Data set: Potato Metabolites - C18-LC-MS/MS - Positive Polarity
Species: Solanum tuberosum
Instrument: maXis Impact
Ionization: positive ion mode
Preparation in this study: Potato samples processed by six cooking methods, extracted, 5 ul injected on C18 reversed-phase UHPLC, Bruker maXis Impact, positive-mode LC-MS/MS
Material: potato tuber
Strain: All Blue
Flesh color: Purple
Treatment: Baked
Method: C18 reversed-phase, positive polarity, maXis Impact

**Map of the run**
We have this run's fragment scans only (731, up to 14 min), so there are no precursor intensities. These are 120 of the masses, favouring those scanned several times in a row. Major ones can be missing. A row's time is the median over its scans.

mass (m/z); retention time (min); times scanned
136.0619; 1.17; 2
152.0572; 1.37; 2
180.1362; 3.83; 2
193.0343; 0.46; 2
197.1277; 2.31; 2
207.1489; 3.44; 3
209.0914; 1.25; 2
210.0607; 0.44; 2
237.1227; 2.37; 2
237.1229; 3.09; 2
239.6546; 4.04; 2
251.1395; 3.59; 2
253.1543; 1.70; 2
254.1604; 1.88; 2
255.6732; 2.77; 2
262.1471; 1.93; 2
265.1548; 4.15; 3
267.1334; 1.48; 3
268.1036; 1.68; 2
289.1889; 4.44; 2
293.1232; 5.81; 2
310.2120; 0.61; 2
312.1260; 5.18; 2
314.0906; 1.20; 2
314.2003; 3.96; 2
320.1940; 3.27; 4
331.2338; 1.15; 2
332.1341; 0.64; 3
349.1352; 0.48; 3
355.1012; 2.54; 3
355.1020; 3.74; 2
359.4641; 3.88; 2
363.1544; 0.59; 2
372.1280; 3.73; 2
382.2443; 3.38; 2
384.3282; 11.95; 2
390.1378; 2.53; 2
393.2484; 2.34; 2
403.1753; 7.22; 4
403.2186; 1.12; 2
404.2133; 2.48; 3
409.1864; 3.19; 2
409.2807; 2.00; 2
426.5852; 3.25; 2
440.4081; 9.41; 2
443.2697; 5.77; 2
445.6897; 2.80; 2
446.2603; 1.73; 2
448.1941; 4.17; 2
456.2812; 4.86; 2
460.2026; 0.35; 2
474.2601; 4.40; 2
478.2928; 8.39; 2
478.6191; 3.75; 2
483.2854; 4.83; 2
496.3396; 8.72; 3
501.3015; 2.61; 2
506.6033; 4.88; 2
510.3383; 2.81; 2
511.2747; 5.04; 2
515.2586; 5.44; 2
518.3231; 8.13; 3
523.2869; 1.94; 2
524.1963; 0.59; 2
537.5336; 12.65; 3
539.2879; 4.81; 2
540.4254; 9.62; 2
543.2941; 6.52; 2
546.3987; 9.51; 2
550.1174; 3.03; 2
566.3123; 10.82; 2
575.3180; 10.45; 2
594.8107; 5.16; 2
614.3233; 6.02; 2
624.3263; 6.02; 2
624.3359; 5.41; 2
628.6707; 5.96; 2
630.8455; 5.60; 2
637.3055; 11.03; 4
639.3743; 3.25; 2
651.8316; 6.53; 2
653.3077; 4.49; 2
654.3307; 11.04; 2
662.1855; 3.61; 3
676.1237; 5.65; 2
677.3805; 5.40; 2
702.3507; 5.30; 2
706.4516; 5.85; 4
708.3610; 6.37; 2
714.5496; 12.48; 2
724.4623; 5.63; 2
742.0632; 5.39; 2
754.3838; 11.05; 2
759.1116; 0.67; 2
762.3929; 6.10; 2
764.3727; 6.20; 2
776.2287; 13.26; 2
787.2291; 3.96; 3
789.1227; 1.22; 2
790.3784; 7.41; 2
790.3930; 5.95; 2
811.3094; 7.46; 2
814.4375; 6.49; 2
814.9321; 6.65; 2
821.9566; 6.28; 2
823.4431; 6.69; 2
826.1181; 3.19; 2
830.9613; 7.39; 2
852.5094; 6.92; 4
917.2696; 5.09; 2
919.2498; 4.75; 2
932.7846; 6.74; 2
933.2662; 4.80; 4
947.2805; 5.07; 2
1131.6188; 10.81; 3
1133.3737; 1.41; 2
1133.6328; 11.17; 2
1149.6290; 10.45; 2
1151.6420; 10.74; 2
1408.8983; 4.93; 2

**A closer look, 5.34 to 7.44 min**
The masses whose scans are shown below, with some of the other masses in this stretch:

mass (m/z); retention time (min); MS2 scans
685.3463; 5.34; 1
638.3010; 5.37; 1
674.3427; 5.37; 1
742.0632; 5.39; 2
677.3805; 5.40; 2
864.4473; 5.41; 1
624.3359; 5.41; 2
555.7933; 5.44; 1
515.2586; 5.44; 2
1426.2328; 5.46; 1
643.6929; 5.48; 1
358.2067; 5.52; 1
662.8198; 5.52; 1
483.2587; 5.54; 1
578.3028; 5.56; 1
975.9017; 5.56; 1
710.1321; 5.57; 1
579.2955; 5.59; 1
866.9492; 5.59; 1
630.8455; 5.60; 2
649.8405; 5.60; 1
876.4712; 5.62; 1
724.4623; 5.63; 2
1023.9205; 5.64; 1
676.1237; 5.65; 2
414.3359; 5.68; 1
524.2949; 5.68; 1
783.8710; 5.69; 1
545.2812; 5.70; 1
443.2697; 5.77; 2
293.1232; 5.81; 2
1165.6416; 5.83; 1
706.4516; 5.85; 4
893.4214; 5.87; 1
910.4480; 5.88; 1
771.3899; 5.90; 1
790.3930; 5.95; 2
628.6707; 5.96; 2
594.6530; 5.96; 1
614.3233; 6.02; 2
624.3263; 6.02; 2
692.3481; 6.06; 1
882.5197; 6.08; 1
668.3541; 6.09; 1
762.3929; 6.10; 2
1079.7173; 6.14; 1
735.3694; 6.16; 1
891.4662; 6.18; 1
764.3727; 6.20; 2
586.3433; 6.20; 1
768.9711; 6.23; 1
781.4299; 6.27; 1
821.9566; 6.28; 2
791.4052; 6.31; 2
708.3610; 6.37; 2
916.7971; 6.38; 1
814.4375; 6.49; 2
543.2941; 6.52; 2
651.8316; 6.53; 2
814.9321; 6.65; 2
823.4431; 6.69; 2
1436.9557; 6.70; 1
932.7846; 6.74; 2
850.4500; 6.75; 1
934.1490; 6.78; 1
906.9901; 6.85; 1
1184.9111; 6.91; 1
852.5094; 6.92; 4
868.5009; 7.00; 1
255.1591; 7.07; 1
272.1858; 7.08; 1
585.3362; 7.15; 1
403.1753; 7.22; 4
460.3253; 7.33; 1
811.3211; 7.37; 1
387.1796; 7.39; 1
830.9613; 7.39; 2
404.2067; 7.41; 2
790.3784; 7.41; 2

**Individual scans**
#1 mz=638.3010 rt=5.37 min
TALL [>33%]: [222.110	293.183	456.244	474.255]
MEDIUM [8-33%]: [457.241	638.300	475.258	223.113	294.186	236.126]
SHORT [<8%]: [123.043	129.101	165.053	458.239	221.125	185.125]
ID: Ion C34H44N3O9+, likely [M+H]+ of C34H43N3O9; structure open. A better scan would help confirm this. (p = 0.71).
Ranked candidates for C34H43N3O9 [M+H]+: O=C(CCc1ccc(O)c(O)c1)NCCCCN(CCCNC(=O)CCc1ccc(O)c(O)c1)C(=O)CCc1ccc(O)c(O)c1: 35%; other: 65%
Annotated peaks: 638.300: C34H44N3O9+ (precursor); 474.255: C32H32N3O+; 458.239: C22H36NO9+ (loss of C12H8N2); 456.244: C32H30N3+

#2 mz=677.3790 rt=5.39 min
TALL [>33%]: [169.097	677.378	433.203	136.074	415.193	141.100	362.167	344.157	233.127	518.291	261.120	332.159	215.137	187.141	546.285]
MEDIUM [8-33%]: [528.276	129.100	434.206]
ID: Unassigned.

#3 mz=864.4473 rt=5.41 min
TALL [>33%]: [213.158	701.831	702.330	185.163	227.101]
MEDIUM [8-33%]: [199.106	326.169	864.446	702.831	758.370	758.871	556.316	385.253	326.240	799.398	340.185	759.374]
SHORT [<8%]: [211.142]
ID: No annotation.

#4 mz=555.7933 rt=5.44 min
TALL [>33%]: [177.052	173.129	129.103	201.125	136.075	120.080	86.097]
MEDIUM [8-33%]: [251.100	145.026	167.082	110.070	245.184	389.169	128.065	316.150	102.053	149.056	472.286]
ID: By mass alone: 86.097 C5H12N+. Possible markers: 86.097 (leucine or isoleucine immonium).

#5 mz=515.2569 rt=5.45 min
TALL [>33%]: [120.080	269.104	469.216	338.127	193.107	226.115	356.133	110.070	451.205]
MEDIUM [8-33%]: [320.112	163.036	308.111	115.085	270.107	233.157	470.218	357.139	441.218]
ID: Mass differences fit C2H6O to 469.216.

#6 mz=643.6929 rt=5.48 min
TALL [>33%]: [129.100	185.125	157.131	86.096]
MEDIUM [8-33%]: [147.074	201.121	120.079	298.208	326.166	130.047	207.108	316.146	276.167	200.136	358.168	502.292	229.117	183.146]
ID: By mass alone: 86.096 C5H12N+. Possible markers: 86.096 (leucine or isoleucine immonium).

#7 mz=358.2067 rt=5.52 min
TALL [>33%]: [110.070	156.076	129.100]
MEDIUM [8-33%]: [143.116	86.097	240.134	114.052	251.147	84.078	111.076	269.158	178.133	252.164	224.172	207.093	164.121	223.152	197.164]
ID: By mass alone: 86.097 C5H12N+. Possible markers: 86.097 (leucine or isoleucine immonium).

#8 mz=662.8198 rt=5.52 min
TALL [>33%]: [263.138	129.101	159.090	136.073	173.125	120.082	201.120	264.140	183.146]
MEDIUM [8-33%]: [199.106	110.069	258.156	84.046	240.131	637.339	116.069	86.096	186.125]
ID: By mass alone: 116.069 C5H10NO2+, 86.096 C5H12N+, 84.046 C4H6NO+. Possible markers: 86.096 (leucine or isoleucine immonium), 84.046 (glutamate or glutamine fragment).

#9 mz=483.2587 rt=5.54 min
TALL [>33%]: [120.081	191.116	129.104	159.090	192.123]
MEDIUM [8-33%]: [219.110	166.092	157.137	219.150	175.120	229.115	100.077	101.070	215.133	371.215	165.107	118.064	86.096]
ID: Ion C26H35N4O5+, likely [M+H]+ of C26H34N4O5; structure open. A better scan would help confirm this. (p = 0.90).
Ranked candidates for C26H34N4O5 [M+H]+: CC(N)C(=O)NC(Cc1ccccc1)C(=O)NC(C(=O)NC(Cc1ccccc1)C(=O)O)C(C)C (in silico): 10%; CC(NC(=O)C(N)Cc1ccccc1)C(=O)NC(C(=O)NC(Cc1ccccc1)C(=O)O)C(C)C (in silico): 5%; other: 85%
Annotated peaks: 371.215: C25H27N2O+; 219.150: C13H19N2O+; 192.123: C8H18NO4+; 175.120: C6H15N4O2+; 159.090: C10H11N2+; 118.064: C8H8N+; 101.070: C4H9N2O+; 86.096: C5H12N+

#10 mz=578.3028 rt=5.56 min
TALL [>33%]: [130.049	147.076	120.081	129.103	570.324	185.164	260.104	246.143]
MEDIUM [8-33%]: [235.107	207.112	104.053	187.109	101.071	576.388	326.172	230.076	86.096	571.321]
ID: By mass alone: 147.076 C5H11N2O3+, 101.071 C4H9N2O+, 86.096 C5H12N+. Possible markers: 86.096 (leucine or isoleucine immonium).

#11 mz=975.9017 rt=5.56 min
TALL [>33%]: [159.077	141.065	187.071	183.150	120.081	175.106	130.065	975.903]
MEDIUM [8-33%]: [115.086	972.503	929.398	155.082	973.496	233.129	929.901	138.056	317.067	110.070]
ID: Mass differences fit CH2O2 to 929.901. By mass alone: 130.065 C9H8N+, 115.086 C5H11N2O+. Possible markers: 130.065 (indole methylene).

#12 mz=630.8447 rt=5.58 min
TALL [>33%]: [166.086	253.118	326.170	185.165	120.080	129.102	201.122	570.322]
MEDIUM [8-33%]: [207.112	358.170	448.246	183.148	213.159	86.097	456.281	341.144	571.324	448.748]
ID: By mass alone: 86.097 C5H12N+. Possible markers: 86.097 (leucine or isoleucine immonium).

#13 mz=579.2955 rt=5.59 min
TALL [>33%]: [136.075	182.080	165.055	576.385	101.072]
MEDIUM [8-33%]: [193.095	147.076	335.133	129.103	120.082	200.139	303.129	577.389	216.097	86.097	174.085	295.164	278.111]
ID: By mass alone: 147.076 C5H11N2O3+, 101.072 C4H9N2O+, 86.097 C5H12N+. Possible markers: 86.097 (leucine or isoleucine immonium).

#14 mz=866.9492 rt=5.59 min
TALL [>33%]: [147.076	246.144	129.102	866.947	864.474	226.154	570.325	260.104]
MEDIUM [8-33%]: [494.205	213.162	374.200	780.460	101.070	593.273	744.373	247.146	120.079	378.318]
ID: By mass alone: 101.070 C4H9N2O+.

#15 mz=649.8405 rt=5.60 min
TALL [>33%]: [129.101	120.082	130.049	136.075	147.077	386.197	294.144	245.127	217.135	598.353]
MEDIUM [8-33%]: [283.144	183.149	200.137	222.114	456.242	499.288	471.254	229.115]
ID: No annotation.

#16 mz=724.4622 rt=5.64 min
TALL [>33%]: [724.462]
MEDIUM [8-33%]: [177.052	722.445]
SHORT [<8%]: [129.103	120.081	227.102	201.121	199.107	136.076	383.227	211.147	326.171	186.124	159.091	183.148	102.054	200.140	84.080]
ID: By mass alone: 102.054 C4H8NO2+, 84.080 C5H10N+. Possible markers: 84.080 (lysine or pipecolate immonium).

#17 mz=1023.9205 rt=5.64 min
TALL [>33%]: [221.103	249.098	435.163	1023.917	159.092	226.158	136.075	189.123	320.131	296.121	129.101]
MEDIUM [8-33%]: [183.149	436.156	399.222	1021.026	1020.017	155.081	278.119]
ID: No confident match or formula.

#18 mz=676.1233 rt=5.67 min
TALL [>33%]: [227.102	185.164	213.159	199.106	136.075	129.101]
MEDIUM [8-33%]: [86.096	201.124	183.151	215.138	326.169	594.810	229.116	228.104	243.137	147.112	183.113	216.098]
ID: By mass alone: 147.112 C6H15N2O2+, 86.096 C5H12N+. Possible markers: 86.096 (leucine or isoleucine immonium).

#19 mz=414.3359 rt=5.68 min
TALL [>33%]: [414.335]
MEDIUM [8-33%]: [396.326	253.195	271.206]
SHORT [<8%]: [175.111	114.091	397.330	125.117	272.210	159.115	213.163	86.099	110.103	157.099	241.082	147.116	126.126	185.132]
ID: The ion is C27H44NO2+.

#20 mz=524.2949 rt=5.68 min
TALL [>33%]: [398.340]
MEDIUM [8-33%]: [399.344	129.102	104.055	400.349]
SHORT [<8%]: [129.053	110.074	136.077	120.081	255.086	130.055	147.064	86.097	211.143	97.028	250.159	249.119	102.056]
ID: By mass alone: 136.077 C8H10NO+, 86.097 C5H12N+.

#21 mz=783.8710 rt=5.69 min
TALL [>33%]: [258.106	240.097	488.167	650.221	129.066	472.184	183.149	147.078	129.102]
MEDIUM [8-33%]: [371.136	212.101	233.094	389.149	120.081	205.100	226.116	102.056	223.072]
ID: By mass alone: 102.056 C4H8NO2+.

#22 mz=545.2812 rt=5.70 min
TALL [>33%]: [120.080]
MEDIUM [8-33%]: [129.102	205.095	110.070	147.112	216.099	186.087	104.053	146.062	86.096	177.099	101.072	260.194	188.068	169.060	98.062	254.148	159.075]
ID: By mass alone: 101.072 C4H9N2O+, 86.096 C5H12N+. Possible markers: 86.096 (leucine or isoleucine immonium).

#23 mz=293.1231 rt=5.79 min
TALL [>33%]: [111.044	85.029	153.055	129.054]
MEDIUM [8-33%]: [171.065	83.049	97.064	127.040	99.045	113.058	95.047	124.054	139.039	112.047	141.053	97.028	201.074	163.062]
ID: The ion is C12H21O8+. (p = 1.00).
Annotated peaks: 171.065: C8H11O4+ (loss of C4H10O4); 153.055: C8H9O3+; 139.039: C7H7O3+; 129.054: C6H9O3+ (loss of C6H12O5); 127.040: C6H7O3+ (loss of C6H14O5); 111.044: C6H7O2+ (loss of C6H14O6); 99.045: C5H7O2+ (loss of C7H14O6); 97.064: C6H9O+ (loss of C6H12O7); 97.028: C5H5O2+ (loss of C7H16O6); 85.029: C4H5O2+; 83.049: C5H7O+

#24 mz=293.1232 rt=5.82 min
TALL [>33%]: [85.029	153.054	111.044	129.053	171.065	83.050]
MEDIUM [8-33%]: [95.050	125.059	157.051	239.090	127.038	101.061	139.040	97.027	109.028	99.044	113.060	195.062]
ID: The ion is C12H21O8+. (p = 1.00).
Annotated peaks: 239.090: C12H15O5+ (loss of 3 H2O); 171.065: C8H11O4+ (loss of C4H10O4); 153.054: C8H9O3+; 129.053: C6H9O3+ (loss of C6H12O5); 127.038: C6H7O3+ (loss of C6H14O5); 125.059: C7H9O2+ (loss of C5H12O6); 113.060: C6H9O2+ (loss of C6H12O6); 111.044: C6H7O2+ (loss of C6H14O6); 109.028: C6H5O2+; 101.061: C5H9O2+ (loss of C7H12O6); 99.044: C5H7O2+ (loss of C7H14O6); 97.027: C5H5O2+ (loss of C7H16O6); 95.050: C6H7O+ (loss of C6H14O7); 85.029: C4H5O2+; 83.050: C5H7O+

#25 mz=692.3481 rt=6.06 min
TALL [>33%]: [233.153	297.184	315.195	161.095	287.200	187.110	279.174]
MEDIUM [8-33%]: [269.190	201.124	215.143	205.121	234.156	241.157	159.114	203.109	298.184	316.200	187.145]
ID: The ion is C32H54NO15+. (p = 0.98).
Annotated peaks: 315.195: C20H27O3+; 298.184: C12H28NO7+; 297.184: C20H25O2+; 287.200: C19H27O2+; 279.174: C20H23O+; 269.190: C19H25O+; 241.157: C17H21O+; 233.153: C15H21O2+; 215.143: C15H19O+; 205.121: C13H17O2+; 161.095: C11H13O+

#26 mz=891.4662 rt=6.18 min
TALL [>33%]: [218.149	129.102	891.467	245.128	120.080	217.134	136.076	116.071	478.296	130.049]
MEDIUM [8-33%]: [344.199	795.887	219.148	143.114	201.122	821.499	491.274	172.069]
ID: By mass alone: 116.071 C5H10NO2+.

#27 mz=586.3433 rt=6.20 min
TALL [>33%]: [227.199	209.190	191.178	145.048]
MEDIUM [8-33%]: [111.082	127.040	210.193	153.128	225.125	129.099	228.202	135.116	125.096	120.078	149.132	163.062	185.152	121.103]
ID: Ion C26H52NO13+, likely [M+NH4]+ of C26H48O13; structure open. (p = 0.93).
Annotated peaks: 227.199: C14H27O2+; 209.190: C14H25O+; 191.178: C14H23+; 185.152: C11H21O2+; 153.128: C10H17O+; 149.132: C11H17+; 145.048: C6H9O4+; 135.116: C10H15+; 127.040: C6H7O3+; 125.096: C8H13O+; 111.082: C7H11O+

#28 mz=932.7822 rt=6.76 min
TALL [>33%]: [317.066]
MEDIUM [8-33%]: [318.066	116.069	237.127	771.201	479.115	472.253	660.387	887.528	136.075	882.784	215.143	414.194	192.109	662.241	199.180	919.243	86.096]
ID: By mass alone: 86.096 C5H12N+. Possible markers: 86.096 (leucine or isoleucine immonium).

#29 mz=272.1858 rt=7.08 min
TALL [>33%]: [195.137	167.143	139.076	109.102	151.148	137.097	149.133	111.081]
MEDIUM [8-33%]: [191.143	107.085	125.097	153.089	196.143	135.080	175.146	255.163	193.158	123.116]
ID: Ion C14H26NO4+, likely [M+NH4]+ of C14H22O4; structure open. (p = 0.94).
Annotated peaks: 195.137: C12H19O2+ (loss of C2H7NO2); 193.158: C13H21O+ (loss of CH5NO3); 191.143: C13H19O+; 167.143: C11H19O+ (loss of C3H7NO3); 151.148: C11H19+ (loss of C3H7NO4); 149.133: C11H17+ (loss of C3H9NO4); 139.076: C8H11O2+ (loss of C6H15NO2); 137.097: C9H13O+ (loss of C5H13NO3); 135.080: C9H11O+; 125.097: C8H13O+ (loss of C6H13NO3); 123.116: C9H15+ (loss of C5H11NO4); 111.081: C7H11O+ (loss of C7H15NO3); 109.102: C8H13+ (loss of C6H13NO4); 107.085: C8H11+ (loss of C6H15NO4)

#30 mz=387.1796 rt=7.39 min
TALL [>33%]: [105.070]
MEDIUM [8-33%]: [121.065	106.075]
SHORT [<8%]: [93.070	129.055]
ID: Tentatively Cc1ccc(C2OC3COC(c4ccc(C)cc4)OC3C(C(O)CO)O2)cc1 (C22H26O6, [M+H]+). (p = 0.51).
Ranked candidates for C22H26O6 [M+H]+: Cc1ccc(C2OC3COC(c4ccc(C)cc4)OC3C(C(O)CO)O2)cc1: 51%; Cc1ccc(C2OCC(C3OC(c4ccc(C)cc4)OC3C(O)CO)O2)cc1: 5%; Cc1ccc(C2OCC(C(O)C(O)C3COC(c4ccc(C)cc4)O3)O2)cc1: 4%; other: 40%
Annotated peaks: 121.065: C8H9O+; 105.070: C8H9+; 93.070: C7H9+

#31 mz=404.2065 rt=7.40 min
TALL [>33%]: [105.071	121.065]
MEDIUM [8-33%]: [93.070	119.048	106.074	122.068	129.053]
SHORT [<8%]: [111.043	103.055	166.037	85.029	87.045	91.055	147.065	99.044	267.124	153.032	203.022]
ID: Appears at about the same time as scan 30, and the two masses fit one molecule, C22H26O6, as [M+H]+ there and [M+NH4]+ here. That would make the ion C22H30NO6+.
Ranked candidates for C22H26O6 [M+NH4]+: Cc1ccc(C2OC3COC(c4ccc(C)cc4)OC3C(C(O)CO)O2)cc1: 47%; Cc1ccc(C2OCC(C(O)C(O)C3COC(c4ccc(C)cc4)O3)O2)cc1: 9%; Cc1ccccc1C1OC2COC(c3ccccc3C)OC2C(C(O)CO)O1: 4%; Cc1ccc(C2OCC(C3OC(c4ccc(C)cc4)OC3C(O)CO)O2)cc1: 3%; other: 37%
Annotated peaks: 129.053: C6H9O3+; 121.065: C8H9O+; 119.048: C8H7O+; 105.071: C8H9+; 103.055: C8H7+; 93.070: C7H9+; 91.055: C7H7+; 87.045: C4H7O2+; 85.029: C4H5O2+

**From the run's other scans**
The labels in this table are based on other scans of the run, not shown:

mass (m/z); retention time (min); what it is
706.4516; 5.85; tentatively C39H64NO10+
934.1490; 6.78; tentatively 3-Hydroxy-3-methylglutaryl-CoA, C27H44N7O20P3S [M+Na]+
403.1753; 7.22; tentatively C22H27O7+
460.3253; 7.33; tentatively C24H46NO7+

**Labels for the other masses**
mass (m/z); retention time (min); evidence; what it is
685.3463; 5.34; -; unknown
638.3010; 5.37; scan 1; probably C34H43N3O9 [M+H]+
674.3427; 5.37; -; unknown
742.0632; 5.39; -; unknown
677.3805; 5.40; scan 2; unknown
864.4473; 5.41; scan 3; unknown
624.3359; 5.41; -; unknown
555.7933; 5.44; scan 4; unknown
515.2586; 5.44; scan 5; unknown
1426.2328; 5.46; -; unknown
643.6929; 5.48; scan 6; unknown
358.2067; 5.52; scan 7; unknown
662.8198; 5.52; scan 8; unknown
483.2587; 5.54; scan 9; probably C26H34N4O5 [M+H]+
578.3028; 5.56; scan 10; unknown
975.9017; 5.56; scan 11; unknown
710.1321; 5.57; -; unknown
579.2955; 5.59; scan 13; unknown
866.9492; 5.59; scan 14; unknown
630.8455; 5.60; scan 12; unknown
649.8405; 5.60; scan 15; unknown
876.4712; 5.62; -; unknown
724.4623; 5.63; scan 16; unknown
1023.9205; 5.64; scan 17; unknown
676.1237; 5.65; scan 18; unknown
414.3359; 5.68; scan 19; probably C27H44NO2+
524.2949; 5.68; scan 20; unknown
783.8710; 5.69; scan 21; unknown
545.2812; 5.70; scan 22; unknown
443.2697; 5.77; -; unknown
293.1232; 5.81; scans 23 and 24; C12H21O8+
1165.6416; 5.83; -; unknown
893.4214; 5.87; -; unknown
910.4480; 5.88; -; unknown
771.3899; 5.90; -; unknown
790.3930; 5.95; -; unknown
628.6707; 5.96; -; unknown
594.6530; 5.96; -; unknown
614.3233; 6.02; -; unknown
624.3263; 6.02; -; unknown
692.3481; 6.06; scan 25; C32H54NO15+
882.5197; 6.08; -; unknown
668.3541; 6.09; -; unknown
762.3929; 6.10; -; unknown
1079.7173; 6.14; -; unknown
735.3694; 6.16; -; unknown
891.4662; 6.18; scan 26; unknown
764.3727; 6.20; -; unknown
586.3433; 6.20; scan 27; probably C26H48O13 [M+NH4]+
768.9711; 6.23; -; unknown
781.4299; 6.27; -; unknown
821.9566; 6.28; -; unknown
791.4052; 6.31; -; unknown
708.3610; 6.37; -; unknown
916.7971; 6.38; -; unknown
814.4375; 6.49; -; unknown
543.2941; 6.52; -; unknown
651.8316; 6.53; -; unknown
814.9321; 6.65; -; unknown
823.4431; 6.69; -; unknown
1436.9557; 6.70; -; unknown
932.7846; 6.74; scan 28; unknown
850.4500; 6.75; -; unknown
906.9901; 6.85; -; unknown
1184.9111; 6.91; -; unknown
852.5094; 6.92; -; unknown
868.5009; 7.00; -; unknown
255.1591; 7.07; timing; probably [M+H]+ of the molecule that gives 272.1858 (C14H22O4)
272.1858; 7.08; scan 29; probably C14H22O4 [M+NH4]+
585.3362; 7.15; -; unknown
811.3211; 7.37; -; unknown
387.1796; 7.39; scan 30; tentatively Cc1ccc(C2OC3COC(c4ccc(C)cc4)OC3C(C(O)CO)O2)cc1, C22H26O6 [M+H]+
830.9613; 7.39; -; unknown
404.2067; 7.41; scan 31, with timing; probably [M+NH4]+ of the molecule that gives 387.1796 (C22H26O6)
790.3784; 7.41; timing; probably [2M+NH4]+ of the molecule that gives 387.1796 (C22H26O6)

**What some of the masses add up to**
- At 7.08 min, 2 masses probably come from one molecule, C14H22O4: 272.1858 [M+NH4]+ and 255.1591 [M+H]+.
- At 7.39 min, 3 masses probably come from one molecule, tentatively Cc1ccc(C2OC3COC(c4ccc(C)cc4)OC3C(C(O)CO)O2)cc1 (C22H26O6): 387.1796 [M+H]+, 404.2067 [M+NH4]+ and 790.3784 [2M+NH4]+.